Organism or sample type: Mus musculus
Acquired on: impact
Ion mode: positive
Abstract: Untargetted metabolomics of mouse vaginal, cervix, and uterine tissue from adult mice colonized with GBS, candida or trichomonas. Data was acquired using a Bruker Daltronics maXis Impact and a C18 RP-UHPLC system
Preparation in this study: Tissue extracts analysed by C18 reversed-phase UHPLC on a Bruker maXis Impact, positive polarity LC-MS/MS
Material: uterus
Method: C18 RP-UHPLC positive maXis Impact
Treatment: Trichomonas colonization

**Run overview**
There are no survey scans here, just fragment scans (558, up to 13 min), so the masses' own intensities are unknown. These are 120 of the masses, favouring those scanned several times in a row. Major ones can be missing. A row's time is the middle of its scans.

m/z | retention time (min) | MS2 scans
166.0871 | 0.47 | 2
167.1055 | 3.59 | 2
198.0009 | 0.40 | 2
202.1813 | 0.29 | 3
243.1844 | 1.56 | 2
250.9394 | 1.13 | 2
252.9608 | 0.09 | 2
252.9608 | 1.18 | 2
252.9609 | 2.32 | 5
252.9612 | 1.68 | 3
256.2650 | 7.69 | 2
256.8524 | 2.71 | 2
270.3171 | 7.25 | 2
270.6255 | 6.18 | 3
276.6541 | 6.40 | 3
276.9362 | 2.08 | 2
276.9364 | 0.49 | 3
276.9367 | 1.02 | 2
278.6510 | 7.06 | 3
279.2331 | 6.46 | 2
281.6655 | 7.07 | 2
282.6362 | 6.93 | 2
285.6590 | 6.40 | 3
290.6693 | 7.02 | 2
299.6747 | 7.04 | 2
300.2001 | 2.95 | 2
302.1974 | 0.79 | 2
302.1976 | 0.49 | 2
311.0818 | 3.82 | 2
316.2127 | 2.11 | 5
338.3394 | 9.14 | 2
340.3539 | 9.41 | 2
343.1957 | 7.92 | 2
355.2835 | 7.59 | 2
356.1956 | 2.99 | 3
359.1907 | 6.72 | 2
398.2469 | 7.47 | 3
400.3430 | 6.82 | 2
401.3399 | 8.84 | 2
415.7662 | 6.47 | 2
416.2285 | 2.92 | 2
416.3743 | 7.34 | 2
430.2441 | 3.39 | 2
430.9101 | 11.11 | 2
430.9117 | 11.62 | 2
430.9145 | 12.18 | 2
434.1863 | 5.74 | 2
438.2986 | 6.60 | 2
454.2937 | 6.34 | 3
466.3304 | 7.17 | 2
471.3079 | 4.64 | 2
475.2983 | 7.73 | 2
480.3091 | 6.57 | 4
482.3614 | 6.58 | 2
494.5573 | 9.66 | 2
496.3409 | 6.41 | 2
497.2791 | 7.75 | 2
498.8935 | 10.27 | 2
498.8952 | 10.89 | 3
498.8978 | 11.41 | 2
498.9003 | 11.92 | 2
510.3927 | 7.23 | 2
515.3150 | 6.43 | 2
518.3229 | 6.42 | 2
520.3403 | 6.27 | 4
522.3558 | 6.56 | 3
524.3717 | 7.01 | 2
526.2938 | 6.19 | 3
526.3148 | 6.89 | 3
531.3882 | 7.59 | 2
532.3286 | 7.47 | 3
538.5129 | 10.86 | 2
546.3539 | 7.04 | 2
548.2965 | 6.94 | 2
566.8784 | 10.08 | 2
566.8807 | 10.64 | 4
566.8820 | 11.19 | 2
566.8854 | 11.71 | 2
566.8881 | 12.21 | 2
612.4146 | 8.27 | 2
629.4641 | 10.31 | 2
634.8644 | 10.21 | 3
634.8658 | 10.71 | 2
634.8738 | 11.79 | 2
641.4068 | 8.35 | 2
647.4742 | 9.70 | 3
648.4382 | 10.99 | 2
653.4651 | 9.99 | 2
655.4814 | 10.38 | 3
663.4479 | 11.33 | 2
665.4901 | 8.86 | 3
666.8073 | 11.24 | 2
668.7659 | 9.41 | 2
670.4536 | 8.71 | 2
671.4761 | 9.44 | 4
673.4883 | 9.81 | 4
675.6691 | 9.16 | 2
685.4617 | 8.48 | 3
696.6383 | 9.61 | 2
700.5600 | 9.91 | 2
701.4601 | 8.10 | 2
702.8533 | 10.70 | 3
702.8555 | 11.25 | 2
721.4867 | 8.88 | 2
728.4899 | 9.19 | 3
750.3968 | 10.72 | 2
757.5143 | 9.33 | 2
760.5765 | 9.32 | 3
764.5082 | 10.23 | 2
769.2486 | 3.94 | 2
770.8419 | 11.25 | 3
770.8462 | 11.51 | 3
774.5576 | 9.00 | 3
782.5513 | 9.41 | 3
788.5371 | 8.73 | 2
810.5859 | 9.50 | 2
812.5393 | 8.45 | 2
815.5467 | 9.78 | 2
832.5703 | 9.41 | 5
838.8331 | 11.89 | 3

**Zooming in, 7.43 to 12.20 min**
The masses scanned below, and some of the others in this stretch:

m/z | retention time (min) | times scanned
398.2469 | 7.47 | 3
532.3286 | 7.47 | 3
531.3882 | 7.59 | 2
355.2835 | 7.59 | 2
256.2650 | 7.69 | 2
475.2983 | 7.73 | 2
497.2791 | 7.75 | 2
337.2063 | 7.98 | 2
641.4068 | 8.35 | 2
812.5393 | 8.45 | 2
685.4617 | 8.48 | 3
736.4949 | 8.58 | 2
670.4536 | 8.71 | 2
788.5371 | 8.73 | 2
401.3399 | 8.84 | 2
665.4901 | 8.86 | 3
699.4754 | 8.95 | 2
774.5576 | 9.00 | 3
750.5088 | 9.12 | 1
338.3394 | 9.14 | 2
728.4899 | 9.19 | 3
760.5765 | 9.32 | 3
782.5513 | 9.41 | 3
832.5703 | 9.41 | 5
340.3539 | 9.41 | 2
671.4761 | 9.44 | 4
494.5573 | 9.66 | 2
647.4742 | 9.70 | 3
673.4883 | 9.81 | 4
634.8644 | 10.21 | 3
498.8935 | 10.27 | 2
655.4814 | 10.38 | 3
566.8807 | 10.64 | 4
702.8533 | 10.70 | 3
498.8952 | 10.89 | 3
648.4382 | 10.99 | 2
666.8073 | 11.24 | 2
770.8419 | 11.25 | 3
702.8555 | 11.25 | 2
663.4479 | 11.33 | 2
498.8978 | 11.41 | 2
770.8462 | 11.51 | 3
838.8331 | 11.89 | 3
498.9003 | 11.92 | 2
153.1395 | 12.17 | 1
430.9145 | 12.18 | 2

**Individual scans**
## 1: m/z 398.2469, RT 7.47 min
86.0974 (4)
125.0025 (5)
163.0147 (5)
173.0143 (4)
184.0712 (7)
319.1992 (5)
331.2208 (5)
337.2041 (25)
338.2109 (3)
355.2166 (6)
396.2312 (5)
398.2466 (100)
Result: The ion is C26H33NNaO+. Another ion of the same compound would help confirm this.

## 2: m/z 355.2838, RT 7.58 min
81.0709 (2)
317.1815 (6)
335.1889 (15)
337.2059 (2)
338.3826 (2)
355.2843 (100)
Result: The ion is C21H39O4+. This scan alone may not settle the call.

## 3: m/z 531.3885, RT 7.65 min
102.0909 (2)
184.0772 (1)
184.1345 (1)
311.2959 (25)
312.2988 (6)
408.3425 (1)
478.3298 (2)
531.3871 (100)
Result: Tentative composition C27H56NaO8+. Likely class: Organooxygen compounds. Another ion of the same compound would help confirm this.
Peaks: 311.2959: C20H39O2+; 531.3871: precursor

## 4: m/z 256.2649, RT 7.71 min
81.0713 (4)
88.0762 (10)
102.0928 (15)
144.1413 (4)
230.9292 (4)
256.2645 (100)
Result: Likely formula C16H33NO ([M+H]+, ion C16H34NO+).

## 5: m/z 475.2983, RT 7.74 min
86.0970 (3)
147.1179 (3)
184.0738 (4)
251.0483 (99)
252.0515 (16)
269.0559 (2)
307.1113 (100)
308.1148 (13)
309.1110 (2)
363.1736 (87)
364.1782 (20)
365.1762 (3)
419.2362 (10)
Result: Likely formula C28H43O4P ([M+H]+, ion C28H44O4P+). Likely class: Organic phosphoric acids and derivatives.
Peaks: 251.0483: C12H12O4P+; 307.1113: C16H20O4P+; 363.1736: C20H28O4P+; 419.2362: C24H36O4P+ (C4H8 lost)

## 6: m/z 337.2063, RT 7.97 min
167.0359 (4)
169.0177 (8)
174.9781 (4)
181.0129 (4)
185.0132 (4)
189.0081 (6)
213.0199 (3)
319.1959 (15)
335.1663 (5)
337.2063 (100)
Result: Tentative composition C19H30ClN2O+. This scan alone may not settle the call.

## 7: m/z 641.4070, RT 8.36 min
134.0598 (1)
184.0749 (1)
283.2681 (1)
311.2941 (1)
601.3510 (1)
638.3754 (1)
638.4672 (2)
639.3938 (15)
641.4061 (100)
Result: Tentative composition C36H58NaO8+. This scan alone may not settle the call.

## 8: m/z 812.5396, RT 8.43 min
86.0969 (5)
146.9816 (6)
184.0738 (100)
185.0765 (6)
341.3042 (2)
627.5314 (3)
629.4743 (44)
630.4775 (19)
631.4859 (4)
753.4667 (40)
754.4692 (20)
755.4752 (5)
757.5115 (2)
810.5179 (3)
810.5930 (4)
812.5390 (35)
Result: Tentative composition C42H80NNaO10P+. Likely class: Glycerophospholipids.
Peaks: 86.0969: C5H12N+; 146.9816: C2H5NaO4P+; 753.4667: C39H71NaO10P+ (C3H9N lost); 754.4692: C38H70NNaO10P+ (C4H10 lost); 812.5390: precursor

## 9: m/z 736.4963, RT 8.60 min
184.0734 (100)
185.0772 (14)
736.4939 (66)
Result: Tentative composition C41H71NO8P+. Likely class: Glycerophospholipids. This scan alone may not settle the call.
Peaks: 184.0734: C5H15NO4P+; 736.4939: precursor

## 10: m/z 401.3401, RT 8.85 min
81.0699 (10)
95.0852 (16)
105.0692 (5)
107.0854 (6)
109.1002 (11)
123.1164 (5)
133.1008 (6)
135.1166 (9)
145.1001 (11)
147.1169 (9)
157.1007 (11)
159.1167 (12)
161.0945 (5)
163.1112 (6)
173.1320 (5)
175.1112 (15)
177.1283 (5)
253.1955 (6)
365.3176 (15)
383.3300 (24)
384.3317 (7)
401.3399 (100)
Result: Precursor loses H2O to 383.3300. Low-mass fragments fit 159.1167 C12H15+, 147.1169 C11H15+, 135.1166 C10H15+, 107.0854 C8H11+, 95.0852 C7H11+, 81.0699 C6H9+. No formula scored well. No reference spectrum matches.

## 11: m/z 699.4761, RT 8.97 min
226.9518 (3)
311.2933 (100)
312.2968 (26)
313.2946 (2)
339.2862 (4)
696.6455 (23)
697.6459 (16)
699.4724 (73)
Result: Tentative composition C37H68N2O8P+. This scan alone may not settle the call.

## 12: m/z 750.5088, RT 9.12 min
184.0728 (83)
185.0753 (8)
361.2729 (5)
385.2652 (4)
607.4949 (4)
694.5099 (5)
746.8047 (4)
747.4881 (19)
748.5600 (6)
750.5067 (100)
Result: [M+H]+ of PC 34:6, C42H72NO8P (rule-based lipid annotation).

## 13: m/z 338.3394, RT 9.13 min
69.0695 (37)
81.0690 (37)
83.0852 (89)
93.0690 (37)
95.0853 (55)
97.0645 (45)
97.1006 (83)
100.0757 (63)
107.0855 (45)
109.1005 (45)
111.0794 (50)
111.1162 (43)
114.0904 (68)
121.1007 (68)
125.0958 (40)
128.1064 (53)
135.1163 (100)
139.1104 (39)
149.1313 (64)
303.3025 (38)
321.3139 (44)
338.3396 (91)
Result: Precursor loses NH3 to 321.3139, H2O + NH3 to 303.3025. Low-mass fragments fit 107.0855 C8H11+, 95.0853 C7H11+, 83.0852 C6H11+, 69.0695 C5H9+. No formula scored well. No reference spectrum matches.

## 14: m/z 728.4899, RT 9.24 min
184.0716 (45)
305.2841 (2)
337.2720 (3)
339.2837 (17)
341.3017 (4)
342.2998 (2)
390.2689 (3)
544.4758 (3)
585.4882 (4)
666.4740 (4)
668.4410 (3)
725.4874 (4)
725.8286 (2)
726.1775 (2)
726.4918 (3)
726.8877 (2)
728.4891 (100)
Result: Tentative composition C39H71NO9P+. This scan alone may not settle the call.

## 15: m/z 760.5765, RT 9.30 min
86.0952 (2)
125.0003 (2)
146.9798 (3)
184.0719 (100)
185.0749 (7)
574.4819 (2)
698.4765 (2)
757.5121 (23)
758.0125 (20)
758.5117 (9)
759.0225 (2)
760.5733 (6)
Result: Tentative composition C42H81NO8P+. The selected precursor is its M+2 isotope peak.

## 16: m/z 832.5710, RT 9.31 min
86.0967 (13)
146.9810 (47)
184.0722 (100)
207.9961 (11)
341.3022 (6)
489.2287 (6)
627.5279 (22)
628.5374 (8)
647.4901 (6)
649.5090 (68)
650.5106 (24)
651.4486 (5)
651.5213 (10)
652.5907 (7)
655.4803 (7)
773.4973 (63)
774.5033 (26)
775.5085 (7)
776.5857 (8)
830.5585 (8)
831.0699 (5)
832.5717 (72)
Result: Precursor loses C3H9N to 773.4973. Low-mass fragments fit 86.0967 C5H12N+. No formula scored well. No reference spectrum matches.

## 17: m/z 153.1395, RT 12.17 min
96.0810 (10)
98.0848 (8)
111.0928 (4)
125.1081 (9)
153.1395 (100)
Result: The ion is C9H17N2+. Likely class: Azepanes.
Peaks: 96.0810: C6H10N+ (C3H7N lost); 111.0928: C6H11N2+ (C3H6 lost); 125.1081: C7H13N2+ (C2H4 lost); 153.1395: precursor

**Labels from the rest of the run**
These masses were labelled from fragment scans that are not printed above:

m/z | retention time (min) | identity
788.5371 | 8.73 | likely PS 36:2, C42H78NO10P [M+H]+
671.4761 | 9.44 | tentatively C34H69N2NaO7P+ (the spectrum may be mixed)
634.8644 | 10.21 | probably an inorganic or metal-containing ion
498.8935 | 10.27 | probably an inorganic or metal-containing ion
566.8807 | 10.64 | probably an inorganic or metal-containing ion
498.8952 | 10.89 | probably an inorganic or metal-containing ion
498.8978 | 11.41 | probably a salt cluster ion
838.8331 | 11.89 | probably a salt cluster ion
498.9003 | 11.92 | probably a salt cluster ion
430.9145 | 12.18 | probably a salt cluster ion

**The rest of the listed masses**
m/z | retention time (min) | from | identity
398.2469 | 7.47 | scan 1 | probably C26H33NNaO+
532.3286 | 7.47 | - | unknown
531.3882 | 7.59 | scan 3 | tentatively C27H56NaO8+
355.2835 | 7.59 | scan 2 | probably C21H39O4+
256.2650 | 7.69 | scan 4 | probably C16H33NO [M+H]+
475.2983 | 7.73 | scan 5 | probably C28H43O4P [M+H]+
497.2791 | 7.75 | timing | probably [M+Na]+ of the molecule that gives 475.2983 (C28H43O4P)
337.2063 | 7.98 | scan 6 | tentatively C19H30ClN2O+
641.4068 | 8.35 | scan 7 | tentatively C36H58NaO8+
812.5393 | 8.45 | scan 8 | tentatively C42H80NNaO10P+
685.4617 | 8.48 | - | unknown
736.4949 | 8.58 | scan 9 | tentatively C41H71NO8P+
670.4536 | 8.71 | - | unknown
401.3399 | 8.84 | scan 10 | unknown
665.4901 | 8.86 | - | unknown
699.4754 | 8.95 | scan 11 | tentatively C37H68N2O8P+
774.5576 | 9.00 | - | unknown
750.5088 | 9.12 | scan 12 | PC 34:6, C42H72NO8P [M+H]+
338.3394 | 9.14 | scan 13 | unknown
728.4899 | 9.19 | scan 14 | tentatively C39H71NO9P+
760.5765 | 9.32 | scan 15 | perhaps an isotope peak of C42H81NO8P+
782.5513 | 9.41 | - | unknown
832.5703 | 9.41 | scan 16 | unknown
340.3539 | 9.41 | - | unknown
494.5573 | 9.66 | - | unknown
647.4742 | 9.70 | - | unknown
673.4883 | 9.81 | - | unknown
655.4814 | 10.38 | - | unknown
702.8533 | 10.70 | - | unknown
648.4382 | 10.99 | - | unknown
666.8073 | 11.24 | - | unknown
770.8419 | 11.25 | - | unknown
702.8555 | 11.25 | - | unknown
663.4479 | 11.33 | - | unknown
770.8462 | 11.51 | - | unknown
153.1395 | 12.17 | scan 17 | C9H17N2+

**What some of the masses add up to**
- At 7.73 min, 2 masses probably come from one molecule, C28H43O4P: 475.2983 [M+H]+ and 497.2791 [M+Na]+.